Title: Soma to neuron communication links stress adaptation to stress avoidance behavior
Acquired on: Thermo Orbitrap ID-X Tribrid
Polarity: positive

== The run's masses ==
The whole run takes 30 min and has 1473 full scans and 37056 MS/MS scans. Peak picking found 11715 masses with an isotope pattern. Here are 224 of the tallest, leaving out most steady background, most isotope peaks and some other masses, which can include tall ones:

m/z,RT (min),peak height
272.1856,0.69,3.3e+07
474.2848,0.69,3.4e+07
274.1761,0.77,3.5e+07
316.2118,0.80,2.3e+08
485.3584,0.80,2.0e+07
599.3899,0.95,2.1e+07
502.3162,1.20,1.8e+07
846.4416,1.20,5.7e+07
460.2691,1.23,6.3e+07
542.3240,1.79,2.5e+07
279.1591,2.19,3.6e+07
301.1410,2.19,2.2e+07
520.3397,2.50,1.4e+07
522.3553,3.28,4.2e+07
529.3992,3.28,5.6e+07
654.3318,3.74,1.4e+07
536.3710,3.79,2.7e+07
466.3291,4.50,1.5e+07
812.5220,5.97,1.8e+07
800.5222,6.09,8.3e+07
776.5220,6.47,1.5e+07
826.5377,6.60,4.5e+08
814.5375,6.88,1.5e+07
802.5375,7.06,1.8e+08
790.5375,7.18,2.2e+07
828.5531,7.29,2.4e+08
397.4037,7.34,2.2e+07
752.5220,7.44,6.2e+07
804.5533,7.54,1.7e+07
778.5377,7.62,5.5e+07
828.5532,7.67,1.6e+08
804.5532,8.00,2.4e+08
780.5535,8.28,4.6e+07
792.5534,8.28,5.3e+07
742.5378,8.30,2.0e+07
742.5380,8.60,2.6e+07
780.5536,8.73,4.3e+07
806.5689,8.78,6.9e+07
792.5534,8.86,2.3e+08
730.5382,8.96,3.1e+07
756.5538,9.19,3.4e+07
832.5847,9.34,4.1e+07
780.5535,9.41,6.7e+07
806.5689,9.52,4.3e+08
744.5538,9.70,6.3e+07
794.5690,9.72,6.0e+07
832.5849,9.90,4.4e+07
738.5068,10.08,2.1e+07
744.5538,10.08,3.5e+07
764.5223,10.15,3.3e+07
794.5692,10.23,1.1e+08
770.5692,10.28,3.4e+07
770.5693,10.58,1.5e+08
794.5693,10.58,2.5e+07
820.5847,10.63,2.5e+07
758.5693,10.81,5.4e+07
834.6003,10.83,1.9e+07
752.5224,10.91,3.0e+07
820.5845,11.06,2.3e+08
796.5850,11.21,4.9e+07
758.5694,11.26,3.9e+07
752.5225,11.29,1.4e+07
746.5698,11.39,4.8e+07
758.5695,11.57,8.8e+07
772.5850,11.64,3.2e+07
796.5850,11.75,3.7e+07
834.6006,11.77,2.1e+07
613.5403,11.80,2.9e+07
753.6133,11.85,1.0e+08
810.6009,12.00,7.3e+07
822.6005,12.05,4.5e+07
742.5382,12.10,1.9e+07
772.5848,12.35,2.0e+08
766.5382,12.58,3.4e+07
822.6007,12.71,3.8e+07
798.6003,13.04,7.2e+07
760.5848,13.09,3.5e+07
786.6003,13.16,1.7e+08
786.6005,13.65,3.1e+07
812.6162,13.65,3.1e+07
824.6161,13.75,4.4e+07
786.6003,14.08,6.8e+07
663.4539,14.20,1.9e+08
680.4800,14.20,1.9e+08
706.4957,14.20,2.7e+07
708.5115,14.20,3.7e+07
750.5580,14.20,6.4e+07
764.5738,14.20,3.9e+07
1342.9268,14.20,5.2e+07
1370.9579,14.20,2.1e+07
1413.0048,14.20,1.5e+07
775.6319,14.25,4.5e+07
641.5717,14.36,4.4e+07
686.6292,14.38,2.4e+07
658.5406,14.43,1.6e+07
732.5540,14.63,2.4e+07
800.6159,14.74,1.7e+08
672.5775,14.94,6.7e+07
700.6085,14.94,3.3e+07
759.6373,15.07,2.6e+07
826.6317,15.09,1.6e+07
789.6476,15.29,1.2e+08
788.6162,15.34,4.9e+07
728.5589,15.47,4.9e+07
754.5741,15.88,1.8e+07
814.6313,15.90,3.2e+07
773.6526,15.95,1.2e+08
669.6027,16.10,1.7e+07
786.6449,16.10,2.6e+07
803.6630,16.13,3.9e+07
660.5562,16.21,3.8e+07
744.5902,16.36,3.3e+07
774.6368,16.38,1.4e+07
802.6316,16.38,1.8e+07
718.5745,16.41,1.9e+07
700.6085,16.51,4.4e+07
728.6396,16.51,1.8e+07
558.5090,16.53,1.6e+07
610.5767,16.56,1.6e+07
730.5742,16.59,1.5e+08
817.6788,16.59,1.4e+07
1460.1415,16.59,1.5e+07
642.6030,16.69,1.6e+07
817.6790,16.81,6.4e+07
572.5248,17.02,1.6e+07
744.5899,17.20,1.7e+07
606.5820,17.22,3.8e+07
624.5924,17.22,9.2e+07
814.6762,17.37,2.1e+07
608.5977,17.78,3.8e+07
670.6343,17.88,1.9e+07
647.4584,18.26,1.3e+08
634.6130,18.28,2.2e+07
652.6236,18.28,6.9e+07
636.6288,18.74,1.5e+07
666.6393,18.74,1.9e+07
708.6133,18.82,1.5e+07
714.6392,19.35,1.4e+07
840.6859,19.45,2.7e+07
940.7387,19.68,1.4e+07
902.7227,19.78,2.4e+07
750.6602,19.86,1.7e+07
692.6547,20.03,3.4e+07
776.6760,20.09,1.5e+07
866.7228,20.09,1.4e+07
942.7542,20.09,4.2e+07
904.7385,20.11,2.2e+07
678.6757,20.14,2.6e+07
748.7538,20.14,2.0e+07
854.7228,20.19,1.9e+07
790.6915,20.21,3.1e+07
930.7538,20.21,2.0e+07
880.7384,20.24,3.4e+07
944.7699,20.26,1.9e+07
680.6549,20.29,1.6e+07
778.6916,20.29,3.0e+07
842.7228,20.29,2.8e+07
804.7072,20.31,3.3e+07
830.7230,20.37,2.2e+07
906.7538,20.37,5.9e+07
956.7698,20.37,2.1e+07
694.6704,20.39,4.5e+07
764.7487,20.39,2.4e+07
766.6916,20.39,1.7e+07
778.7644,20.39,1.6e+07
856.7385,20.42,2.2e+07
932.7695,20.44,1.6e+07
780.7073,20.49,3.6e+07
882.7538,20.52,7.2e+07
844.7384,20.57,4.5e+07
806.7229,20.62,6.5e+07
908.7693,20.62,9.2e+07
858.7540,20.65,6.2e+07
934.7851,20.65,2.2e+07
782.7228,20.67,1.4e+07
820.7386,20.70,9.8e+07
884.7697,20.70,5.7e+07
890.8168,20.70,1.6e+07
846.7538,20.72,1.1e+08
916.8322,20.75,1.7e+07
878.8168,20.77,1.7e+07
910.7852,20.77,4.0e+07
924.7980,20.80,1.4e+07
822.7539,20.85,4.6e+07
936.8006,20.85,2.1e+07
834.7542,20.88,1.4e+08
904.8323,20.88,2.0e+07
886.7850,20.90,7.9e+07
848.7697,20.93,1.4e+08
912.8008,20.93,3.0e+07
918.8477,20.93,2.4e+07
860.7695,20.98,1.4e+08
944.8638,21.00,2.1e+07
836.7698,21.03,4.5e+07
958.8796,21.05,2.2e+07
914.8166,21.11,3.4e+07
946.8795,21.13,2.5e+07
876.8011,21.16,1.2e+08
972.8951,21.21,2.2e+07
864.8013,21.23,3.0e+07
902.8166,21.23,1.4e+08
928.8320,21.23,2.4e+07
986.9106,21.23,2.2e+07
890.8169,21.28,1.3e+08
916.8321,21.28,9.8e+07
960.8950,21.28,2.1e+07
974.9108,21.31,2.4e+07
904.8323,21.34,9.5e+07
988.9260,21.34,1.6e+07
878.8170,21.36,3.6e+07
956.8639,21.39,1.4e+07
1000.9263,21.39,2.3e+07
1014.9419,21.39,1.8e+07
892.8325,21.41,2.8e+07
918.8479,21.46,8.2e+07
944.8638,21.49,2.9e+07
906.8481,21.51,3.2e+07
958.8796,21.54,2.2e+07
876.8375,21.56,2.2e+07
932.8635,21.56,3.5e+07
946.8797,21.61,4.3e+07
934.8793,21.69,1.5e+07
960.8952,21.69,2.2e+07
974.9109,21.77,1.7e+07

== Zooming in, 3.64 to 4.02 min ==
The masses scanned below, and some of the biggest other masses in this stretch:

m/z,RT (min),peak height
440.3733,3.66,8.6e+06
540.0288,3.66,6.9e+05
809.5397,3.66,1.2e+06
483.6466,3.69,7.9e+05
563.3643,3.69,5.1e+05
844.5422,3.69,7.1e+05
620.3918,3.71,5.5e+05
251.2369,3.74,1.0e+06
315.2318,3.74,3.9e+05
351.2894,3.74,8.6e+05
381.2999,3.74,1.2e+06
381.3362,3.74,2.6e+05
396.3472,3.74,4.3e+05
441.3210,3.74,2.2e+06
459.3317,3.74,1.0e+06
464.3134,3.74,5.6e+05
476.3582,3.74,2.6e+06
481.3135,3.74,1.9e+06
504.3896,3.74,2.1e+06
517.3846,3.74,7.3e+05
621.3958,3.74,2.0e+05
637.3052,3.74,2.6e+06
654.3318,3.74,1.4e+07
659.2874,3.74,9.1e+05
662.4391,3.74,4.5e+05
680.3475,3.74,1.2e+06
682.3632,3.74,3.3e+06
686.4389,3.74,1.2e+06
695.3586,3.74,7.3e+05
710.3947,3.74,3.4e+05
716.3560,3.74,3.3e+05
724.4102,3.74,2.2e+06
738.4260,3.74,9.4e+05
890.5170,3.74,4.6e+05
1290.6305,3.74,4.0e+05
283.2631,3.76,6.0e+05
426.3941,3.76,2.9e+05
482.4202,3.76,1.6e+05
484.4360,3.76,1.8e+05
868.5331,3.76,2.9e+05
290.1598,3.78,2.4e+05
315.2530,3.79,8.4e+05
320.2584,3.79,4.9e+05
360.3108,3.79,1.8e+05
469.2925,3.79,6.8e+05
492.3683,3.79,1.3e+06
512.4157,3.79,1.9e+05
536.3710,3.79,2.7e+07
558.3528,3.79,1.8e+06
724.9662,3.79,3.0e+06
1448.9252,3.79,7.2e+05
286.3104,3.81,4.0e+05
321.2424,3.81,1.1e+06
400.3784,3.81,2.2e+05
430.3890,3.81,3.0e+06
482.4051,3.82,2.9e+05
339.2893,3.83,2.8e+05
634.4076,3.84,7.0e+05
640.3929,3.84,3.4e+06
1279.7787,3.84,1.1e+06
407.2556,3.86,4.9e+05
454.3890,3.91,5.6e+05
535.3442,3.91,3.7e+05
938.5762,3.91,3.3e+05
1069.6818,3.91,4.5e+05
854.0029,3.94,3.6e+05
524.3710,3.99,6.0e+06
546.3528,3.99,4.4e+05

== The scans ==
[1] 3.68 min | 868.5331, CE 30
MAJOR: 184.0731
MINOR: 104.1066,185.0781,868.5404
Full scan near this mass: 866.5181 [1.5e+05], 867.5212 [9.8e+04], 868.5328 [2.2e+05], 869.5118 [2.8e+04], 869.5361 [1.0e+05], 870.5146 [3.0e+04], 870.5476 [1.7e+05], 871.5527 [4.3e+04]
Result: Best ion formula, uncertain: C46H79NO12P+. Estimated probability 0.69.
Annotated peaks:
  184.0731: C5H15NO4P+
  868.5404: C46H79NO12P+ (precursor)

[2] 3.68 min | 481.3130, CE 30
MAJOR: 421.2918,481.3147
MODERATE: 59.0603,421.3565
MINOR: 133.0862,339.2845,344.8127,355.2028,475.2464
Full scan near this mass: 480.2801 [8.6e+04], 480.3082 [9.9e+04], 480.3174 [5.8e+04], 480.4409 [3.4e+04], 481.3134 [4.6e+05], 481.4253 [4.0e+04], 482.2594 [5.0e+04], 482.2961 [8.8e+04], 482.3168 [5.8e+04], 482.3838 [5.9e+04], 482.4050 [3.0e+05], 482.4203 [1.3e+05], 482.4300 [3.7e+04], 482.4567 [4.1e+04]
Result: Tentatively CCCCCCCCCCCCCCCC(CC(=O)OC(CO)COC(C)=O)OC(C)=O or a related isomer (C25H46O7, [M+Na]+). This scan alone may not settle the call. Estimated probability 0.51.
Annotated peaks:
  421.2918: C23H42NaO5+
  481.3147: C25H46NaO7+ (precursor)
Structure candidates for C25H46O7 [M+Na]+, most likely first:
  CCCCCCCCCCCCCCCC(CC(=O)OC(CO)COC(C)=O)OC(C)=O (0.15)
  something else (0.85)

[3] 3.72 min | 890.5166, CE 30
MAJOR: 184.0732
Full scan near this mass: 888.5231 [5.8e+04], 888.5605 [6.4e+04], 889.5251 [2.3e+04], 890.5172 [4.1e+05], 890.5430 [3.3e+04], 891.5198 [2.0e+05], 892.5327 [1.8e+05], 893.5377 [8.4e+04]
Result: Best ion formula, uncertain: C46H78NNaO12P+. This ion alone may not settle the call. Estimated probability 0.67.

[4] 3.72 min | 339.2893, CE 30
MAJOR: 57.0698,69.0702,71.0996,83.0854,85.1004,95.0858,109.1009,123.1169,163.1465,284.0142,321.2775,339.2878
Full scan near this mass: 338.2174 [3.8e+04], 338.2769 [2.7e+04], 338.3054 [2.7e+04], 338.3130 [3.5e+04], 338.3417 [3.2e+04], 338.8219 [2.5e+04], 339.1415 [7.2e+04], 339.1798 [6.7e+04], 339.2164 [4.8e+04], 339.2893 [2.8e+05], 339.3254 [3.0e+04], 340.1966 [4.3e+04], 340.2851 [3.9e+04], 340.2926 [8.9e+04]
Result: The ion is C21H39O3+. Possibly formed in the source. Estimated probability 0.98.
Annotated peaks:
  57.0698: C4H9+
  69.0702: C5H9+
  83.0854: C6H11+
  85.1004: C6H13+
  95.0858: C7H11+
  109.1009: C8H13+
  123.1169: C9H15+
  321.2775: C21H37O2+
  339.2878: C21H39O3+ (precursor)

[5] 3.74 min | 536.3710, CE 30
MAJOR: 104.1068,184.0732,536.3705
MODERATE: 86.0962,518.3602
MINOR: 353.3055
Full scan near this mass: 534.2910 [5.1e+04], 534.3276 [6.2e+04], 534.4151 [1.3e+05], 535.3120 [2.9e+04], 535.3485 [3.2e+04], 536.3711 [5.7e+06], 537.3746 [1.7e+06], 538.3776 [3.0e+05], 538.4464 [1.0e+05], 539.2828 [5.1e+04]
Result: Fragments are those of a lysophosphatidylcholine. Mass fits LPC 19:1, C27H54NO7P, as [M+H]+.
Annotated peaks:
  86.0962: C5H12N+
  104.1068: C5H14NO+
  184.0732: C5H15NO4P+
  518.3602: C27H53NO6P+
  536.3705: C27H55NO7P+ (precursor)

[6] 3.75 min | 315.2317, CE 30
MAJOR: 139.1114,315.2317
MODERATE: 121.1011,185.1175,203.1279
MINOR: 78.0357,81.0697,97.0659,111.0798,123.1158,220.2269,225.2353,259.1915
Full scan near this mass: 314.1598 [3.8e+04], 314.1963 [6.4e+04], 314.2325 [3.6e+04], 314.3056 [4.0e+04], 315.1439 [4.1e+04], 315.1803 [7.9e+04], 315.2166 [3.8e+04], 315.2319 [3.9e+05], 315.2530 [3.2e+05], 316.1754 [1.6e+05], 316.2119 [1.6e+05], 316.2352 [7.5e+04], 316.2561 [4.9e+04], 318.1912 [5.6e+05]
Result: Best ion formula, uncertain: C21H31O2+. The spectrum may be mixed.

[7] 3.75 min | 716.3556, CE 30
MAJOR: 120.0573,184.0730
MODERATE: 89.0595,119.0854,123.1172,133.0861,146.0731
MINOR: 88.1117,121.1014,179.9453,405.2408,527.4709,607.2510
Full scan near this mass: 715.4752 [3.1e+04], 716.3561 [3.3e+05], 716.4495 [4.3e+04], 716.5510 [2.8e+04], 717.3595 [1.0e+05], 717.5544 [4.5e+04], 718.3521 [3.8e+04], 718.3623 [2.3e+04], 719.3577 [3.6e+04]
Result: Fragments with one fitting formula: 133.0861 C6H13O3+, 119.0854 C9H11+, 89.0595 C4H9O2+. Candidate ion formulas, none certain: C38H55NO10P+, score 0.42.

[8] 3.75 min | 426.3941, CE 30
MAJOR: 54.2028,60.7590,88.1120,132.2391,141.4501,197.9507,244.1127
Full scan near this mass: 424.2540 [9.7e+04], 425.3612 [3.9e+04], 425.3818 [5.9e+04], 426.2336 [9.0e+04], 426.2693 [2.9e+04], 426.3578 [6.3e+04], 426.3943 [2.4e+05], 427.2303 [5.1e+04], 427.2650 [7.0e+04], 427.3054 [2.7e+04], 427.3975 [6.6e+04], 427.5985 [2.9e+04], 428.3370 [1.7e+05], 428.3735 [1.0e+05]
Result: Best ion formula, uncertain: C26H52NO3+. Some main peaks are unassigned, so the spectrum may be mixed.

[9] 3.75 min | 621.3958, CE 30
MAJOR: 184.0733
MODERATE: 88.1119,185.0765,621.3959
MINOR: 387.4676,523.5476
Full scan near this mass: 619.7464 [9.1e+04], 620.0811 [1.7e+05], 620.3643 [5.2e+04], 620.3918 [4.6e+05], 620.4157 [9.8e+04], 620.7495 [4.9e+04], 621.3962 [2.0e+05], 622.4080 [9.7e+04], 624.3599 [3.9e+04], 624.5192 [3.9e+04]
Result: The ion is C31H59NO9P+. Estimated probability 0.96. Likely class: Glycerophospholipids. What was isolated is the M+1 isotope of that ion.

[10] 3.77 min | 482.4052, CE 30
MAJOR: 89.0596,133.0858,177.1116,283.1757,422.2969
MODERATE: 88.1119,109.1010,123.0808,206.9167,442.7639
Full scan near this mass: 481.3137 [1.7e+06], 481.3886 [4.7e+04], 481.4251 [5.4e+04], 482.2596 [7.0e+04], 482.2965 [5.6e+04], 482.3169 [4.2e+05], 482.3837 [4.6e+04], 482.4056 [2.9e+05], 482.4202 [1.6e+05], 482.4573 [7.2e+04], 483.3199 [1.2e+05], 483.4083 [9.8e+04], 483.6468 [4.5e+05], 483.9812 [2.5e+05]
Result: Ion C25H56NO7+, likely [M+NH4]+ of C25H52O7; structure open. Estimated probability 0.90. Likely class: Organooxygen compounds.
Annotated peaks:
  109.1010: C8H13+
  123.0808: C8H11O+
Structure candidates for C25H52O7 [M+NH4]+, most likely first:
  CCCCCCCCCCCCCOCCOCCOCCOCCOCCOCCO (0.28)
  CCCCCCCCCCCC(C)OCCOCCOCCOCCOCCOCCO (in silico) (0.06)
  something else (0.66)

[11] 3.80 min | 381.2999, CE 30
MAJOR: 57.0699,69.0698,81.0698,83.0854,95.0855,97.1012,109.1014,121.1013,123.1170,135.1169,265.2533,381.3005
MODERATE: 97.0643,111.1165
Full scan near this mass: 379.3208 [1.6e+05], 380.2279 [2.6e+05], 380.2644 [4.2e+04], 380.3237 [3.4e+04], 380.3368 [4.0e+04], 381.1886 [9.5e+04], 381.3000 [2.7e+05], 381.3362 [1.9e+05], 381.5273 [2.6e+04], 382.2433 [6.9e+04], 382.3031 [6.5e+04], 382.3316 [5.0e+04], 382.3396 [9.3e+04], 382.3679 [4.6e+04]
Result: The ion is C23H41O4+. This scan alone may not settle the call. Estimated probability 0.94. The spectrum may be mixed.
Annotated peaks:
  57.0699: C4H9+
  69.0698: C5H9+
  81.0698: C6H9+
  83.0854: C6H11+
  95.0855: C7H11+
  97.0643: C6H9O+
  97.1012: C7H13+
  109.1014: C8H13+
  111.1165: C8H15+
  121.1013: C9H13+
  123.1170: C9H15+
  135.1169: C10H15+
  381.3005: C23H41O4+ (precursor)

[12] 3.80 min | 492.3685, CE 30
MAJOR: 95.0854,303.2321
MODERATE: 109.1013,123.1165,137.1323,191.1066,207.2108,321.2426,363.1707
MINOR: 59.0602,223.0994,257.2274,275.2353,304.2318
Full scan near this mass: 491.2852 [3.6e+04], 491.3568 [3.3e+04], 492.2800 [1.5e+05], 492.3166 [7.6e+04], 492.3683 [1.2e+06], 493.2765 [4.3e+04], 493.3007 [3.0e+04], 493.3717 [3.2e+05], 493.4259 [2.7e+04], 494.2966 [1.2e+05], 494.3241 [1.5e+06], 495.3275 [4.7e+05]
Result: Best ion formula, uncertain: C29H50NO5+. Estimated probability 0.77.
Annotated peaks:
  95.0854: C7H11+
  109.1013: C8H13+
  123.1165: C9H15+
  137.1323: C10H17+
  191.1066: C12H15O2+
  207.2108: C15H27+
  303.2321: C20H31O2+
  321.2426: C20H33O3+

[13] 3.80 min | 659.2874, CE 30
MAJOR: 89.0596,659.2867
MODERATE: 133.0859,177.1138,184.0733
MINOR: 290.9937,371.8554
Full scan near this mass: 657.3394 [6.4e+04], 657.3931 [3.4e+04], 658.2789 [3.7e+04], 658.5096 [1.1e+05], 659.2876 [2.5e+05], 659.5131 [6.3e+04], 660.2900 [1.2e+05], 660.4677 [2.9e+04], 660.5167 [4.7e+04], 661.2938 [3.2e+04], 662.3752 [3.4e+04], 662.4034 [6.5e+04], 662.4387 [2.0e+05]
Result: Fragments with one fitting formula: 133.0859 C6H13O3+, 89.0596 C4H9O2+. Commonly read as 133.0859 (polyethylene glycol unit), 89.0596 (polyethylene glycol unit), though other structures fit.

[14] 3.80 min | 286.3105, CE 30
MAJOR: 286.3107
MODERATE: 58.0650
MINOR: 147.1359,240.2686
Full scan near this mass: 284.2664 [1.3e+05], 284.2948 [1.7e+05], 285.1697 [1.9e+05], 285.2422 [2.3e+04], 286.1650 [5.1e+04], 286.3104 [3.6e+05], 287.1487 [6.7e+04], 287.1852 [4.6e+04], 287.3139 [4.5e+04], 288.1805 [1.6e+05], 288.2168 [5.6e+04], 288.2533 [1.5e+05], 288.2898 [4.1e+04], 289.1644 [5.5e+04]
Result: The ion is C18H40NO+. Estimated probability 0.99.
Annotated peaks:
  58.0650: C3H8N+
  240.2686: C16H34N+
  286.3107: C18H40NO+ (precursor)

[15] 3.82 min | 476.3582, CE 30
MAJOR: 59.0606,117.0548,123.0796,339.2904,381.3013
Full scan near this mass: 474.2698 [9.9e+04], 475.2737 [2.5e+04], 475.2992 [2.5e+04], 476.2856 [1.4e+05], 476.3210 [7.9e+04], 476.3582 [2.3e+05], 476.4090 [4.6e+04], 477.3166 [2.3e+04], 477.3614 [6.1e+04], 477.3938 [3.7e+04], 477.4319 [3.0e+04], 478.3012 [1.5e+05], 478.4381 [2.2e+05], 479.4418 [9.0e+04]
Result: Comes out with scan 2, and the two masses fit one molecule, C25H46O7, as [M+Na]+ there and [M+NH4]+ here. So this ion is probably C25H50NO7+.

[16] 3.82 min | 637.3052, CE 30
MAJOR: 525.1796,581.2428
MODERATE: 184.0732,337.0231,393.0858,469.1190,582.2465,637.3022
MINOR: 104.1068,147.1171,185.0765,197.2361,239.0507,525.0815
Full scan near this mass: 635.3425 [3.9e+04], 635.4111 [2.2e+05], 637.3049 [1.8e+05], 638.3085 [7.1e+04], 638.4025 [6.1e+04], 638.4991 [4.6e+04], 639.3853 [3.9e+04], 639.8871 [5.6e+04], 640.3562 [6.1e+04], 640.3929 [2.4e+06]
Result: Tentatively CC(C)(C)c1ccc(OP2(=O)OCC3(CO2)COP(=O)(Oc2ccc(C(C)(C)C)cc2C(C)(C)C)OC3)c(C(C)(C)C)c1 or a related isomer (C33H50O8P2, [M+H]+). This ion alone may not settle the call. Estimated probability 0.50.
Annotated peaks:
  337.0231: C11H15O8P2+
  393.0858: C15H23O8P2+
  525.1796: C25H35O8P2+
  581.2428: C29H43O8P2+
  637.3022: C33H51O8P2+ (precursor)

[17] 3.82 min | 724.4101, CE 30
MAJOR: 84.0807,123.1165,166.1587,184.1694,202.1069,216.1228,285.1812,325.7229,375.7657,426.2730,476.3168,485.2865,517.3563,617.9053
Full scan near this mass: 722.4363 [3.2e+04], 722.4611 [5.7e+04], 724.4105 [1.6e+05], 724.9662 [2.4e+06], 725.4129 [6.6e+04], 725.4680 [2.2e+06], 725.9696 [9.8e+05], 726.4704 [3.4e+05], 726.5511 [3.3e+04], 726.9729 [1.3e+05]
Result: Fragments with one fitting formula: 166.1587 C11H20N+, 123.1165 C9H15+, 84.0807 C5H10N+. Commonly read as 84.0807 (lysine or pipecolate immonium), though other structures fit. The spectrum may be mixed.

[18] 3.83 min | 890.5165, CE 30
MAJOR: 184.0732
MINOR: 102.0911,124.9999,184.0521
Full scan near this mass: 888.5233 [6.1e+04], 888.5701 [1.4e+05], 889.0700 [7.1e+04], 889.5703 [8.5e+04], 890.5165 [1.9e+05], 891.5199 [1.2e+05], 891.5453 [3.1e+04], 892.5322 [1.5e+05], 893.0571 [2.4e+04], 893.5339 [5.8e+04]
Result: Best ion formula, uncertain: C46H78NNaO12P+. This ion alone may not settle the call. Estimated probability 0.69.
Annotated peaks:
  102.0911: C5H12NO+

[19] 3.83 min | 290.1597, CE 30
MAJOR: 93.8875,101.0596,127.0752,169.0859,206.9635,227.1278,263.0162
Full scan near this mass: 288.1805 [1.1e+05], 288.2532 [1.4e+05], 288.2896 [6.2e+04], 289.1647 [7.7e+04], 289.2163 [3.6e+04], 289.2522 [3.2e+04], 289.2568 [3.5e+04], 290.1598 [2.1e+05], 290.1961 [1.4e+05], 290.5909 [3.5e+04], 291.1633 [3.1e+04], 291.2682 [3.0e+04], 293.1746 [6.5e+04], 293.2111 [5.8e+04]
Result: The ion is C13H24NO6+. Estimated probability 0.95.
Annotated peaks:
  101.0596: C5H9O2+
  127.0752: C7H11O2+
  169.0859: C9H13O3+
  227.1278: C12H19O4+

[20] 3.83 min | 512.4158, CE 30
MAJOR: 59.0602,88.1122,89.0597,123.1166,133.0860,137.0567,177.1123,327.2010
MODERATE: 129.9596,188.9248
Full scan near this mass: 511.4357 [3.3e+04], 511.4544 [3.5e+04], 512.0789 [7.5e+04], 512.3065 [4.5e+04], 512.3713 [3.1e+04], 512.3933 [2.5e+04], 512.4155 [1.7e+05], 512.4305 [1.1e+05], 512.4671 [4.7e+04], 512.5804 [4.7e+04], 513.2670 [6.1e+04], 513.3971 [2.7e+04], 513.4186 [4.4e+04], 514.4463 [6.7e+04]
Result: Best ion formula, uncertain: C26H58NO8+. Estimated probability 0.57. The spectrum may be mixed.
Annotated peaks:
  89.0597: C4H9O2+
  123.1166: C9H15+
  133.0860: C6H13O3+
  177.1123: C8H17O4+
  327.2010: C14H31O8+

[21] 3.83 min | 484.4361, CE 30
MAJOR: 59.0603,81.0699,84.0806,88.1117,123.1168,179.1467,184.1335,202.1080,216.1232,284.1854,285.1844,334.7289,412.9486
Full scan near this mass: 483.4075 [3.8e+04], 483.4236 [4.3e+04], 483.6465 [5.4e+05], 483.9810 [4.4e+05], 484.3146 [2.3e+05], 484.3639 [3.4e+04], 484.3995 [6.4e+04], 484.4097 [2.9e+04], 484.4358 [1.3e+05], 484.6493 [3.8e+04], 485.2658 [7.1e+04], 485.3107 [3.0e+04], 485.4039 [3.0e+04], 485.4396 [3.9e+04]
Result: Fragments with one fitting formula: 123.1168 C9H15+, 88.1117 C5H14N+, 84.0806 C5H10N+, 81.0699 C6H9+, 59.0603 C2H7N2+. Commonly read as 84.0806 (lysine or pipecolate immonium), though other structures fit. The spectrum may be mixed.

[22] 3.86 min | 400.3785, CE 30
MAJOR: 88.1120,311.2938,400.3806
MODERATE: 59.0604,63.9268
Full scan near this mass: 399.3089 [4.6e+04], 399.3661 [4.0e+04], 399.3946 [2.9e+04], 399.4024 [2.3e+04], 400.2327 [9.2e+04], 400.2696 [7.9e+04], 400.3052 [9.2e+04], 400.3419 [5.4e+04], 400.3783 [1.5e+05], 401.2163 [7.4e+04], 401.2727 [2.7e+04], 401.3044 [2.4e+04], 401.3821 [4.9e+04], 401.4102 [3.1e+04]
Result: The ion is C24H50NO3+. Estimated probability 0.93.
Annotated peaks:
  88.1120: C5H14N+
  311.2938: C20H39O2+
  400.3806: C24H50NO3+ (precursor)
Structure candidates, most likely first:
  2-hydroxyethyl-dimethyl-(2-octadecanoyloxyethyl)azanium, CCCCCCCCCCCCCCCCCC(=O)OCC[N+](C)(C)CCO as [M]+ (0.10)
  6-hydroxyhexyl (Z)-octadec-9-enoate, CCCCCCCCC=CCCCCCCCC(=O)OCCCCCCO as [M+NH4]+ (0.04)
  something else (0.86)

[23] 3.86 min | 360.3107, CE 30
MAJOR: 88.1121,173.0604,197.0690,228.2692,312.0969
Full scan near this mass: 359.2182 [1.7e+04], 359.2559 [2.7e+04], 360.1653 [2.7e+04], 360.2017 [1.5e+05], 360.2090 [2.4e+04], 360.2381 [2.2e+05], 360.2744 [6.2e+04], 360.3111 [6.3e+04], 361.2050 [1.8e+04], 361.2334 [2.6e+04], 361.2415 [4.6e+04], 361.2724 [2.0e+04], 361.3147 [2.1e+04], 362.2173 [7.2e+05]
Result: The ion is C20H42NO4+. Estimated probability 0.90.
Annotated peaks:
  88.1121: C5H14N+
  228.2692: C15H34N+

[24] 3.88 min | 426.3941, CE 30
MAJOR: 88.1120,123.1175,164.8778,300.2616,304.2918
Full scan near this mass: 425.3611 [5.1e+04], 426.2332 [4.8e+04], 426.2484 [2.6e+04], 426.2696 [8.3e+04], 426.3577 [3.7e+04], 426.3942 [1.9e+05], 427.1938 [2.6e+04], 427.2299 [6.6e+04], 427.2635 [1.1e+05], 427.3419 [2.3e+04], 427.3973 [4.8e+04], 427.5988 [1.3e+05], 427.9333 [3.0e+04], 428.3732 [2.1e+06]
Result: The ion is C26H52NO3+. Estimated probability 0.91.
Annotated peaks:
  88.1120: C5H14N+
  123.1175: C9H15+

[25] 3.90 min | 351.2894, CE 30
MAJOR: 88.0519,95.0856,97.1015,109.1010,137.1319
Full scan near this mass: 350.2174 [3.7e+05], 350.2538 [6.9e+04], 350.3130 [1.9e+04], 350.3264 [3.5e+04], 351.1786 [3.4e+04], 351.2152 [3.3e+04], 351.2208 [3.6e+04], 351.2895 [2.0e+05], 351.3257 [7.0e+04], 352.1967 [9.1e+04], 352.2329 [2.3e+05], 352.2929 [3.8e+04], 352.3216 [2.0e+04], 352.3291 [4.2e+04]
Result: The ion is C22H39O3+. Estimated probability 0.98.
Annotated peaks:
  95.0856: C7H11+
  97.1015: C7H13+
  109.1010: C8H13+
  137.1319: C10H17+

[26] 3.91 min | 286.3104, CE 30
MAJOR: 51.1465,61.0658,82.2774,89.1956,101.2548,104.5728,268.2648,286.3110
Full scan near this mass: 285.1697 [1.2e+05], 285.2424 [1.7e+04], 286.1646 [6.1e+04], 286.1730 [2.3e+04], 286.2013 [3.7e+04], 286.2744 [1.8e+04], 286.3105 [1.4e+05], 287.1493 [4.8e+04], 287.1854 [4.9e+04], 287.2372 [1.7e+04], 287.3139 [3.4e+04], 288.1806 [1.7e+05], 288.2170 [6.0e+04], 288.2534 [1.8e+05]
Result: The ion is C18H40NO+. This scan alone may not settle the call. Some main peaks are unassigned, so the spectrum may be mixed. The spectrum may be mixed.

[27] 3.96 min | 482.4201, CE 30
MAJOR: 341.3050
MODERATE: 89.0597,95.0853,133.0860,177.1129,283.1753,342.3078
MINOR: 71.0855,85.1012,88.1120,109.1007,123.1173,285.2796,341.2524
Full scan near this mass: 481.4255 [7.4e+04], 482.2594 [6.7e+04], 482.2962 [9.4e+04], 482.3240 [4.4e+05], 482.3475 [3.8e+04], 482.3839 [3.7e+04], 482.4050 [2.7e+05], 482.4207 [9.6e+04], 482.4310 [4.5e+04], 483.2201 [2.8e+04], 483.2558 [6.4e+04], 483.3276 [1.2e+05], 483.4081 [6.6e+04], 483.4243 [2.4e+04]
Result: Fragments with one fitting formula: 133.0860 C6H13O3+, 95.0853 C7H11+, 89.0597 C4H9O2+. The spectrum may be mixed.

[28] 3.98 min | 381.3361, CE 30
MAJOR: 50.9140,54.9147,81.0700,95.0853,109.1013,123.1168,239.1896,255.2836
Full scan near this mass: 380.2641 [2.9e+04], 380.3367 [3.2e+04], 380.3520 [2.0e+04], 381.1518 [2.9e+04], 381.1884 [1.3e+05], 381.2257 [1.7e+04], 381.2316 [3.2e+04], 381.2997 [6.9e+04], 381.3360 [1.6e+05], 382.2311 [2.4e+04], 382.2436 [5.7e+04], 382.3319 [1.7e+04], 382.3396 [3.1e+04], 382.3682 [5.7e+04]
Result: Best ion formula, uncertain: C24H45O3+. Estimated probability 0.75. The spectrum may be mixed.
Annotated peaks:
  81.0700: C6H9+
  95.0853: C7H11+
  109.1013: C8H13+
  123.1168: C9H15+

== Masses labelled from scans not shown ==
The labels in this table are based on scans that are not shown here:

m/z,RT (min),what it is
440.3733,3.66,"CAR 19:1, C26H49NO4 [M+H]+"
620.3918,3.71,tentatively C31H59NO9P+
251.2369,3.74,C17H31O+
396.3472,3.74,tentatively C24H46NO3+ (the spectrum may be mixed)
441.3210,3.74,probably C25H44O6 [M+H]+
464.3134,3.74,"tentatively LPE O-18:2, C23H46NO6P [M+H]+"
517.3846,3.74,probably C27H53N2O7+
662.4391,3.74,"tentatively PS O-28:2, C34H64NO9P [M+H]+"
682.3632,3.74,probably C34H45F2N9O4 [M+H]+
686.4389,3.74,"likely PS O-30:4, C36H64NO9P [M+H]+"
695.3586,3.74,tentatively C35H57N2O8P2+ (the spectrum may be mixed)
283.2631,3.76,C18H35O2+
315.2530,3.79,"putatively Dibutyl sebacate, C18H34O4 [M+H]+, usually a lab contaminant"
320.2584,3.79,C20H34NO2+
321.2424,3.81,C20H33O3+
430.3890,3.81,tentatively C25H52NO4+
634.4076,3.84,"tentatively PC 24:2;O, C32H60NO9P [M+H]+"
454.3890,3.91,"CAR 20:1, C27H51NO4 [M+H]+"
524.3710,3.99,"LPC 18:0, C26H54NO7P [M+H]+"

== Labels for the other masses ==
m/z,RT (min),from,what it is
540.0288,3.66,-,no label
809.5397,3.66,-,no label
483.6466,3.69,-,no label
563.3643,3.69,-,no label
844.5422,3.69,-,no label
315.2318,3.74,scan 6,tentatively C21H31O2+ (the spectrum may be mixed)
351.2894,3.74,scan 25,C22H39O3+
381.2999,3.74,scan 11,probably C23H41O4+ (the spectrum may be mixed)
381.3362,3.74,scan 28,tentatively C24H45O3+ (the spectrum may be mixed)
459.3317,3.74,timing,probably [M+H]+ of the molecule that gives 481.3135 (C25H46O7)
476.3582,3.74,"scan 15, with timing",probably [M+NH4]+ of the molecule that gives 481.3135 (C25H46O7)
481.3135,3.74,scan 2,"tentatively CCCCCCCCCCCCCCCC(CC(=O)OC(CO)COC(C)=O)OC(C)=O or an isomer, C25H46O7 [M+Na]+"
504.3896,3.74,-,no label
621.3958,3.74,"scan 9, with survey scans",probably an isotope peak of 620.3918
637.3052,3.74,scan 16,"tentatively CC(C)(C)c1ccc(OP2(=O)OCC3(CO2)COP(=O)(Oc2ccc(C(C)(C)C)cc2C(C)(C)C)OC3)c(C(C)(C)C)c1 or an isomer, C33H50O8P2 [M+H]+, usually a lab contaminant"
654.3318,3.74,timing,"probably [M+NH4]+ of the molecule that gives 637.3052 (C33H50O8P2), usually a lab contaminant"
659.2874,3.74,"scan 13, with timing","probably [M+Na]+ of the molecule that gives 637.3052 (C33H50O8P2), usually a lab contaminant"
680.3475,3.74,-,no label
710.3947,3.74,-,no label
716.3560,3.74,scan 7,no label
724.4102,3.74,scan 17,no label
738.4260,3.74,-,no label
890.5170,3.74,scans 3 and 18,tentatively C46H78NNaO12P+
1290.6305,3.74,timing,"probably [2M+NH4]+ of the molecule that gives 637.3052 (C33H50O8P2), usually a lab contaminant"
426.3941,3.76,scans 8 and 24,tentatively C26H52NO3+ (the spectrum may be mixed)
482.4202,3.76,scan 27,no label
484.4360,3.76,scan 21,no label
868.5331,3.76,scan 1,tentatively C46H79NO12P+
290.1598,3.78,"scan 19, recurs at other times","C13H24NO6+ (perhaps background, or a peak's tail)"
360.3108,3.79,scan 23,C20H42NO4+
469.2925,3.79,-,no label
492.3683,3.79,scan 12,tentatively C29H50NO5+
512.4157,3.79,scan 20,tentatively C26H58NO8+ (the spectrum may be mixed)
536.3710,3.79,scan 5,"LPC 19:1, C27H54NO7P [M+H]+"
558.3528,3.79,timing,probably [M+Na]+ of the molecule that gives 536.3710 (LPC 19:1)
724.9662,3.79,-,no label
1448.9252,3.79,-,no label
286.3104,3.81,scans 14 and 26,C18H40NO+
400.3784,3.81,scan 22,C24H50NO3+
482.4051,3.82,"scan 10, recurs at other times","probably C25H52O7 [M+NH4]+ (perhaps background, or a peak's tail)"
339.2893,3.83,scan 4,C21H39O3+
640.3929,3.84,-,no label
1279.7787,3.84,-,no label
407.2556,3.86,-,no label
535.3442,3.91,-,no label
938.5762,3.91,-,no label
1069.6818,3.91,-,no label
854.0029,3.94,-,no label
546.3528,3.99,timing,probably [M+Na]+ of the molecule that gives 524.3710 (LPC 18:0)

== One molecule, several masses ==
- At 3.74 min, 4 masses probably come from one molecule, tentatively CC(C)(C)c1ccc(OP2(=O)OCC3(CO2)COP(=O)(Oc2ccc(C(C)(C)C)cc2C(C)(C)C)OC3)c(C(C)(C)C)c1 or an isomer (C33H50O8P2), usually a lab contaminant: 637.3052 [M+H]+, 659.2874 [M+Na]+, 654.3318 [M+NH4]+ and 1290.6305 [2M+NH4]+.
- At 3.74 min, 3 masses probably come from one molecule, tentatively CCCCCCCCCCCCCCCC(CC(=O)OC(CO)COC(C)=O)OC(C)=O or an isomer (C25H46O7): 481.3135 [M+Na]+, 459.3317 [M+H]+ and 476.3582 [M+NH4]+.
- At 3.79 min, 2 masses probably come from one molecule, LPC 19:1 (C27H54NO7P): 536.3710 [M+H]+ and 558.3528 [M+Na]+.
- At 3.99 min, 2 masses probably come from one molecule, LPC 18:0 (C26H54NO7P): 524.3710 [M+H]+ and 546.3528 [M+Na]+.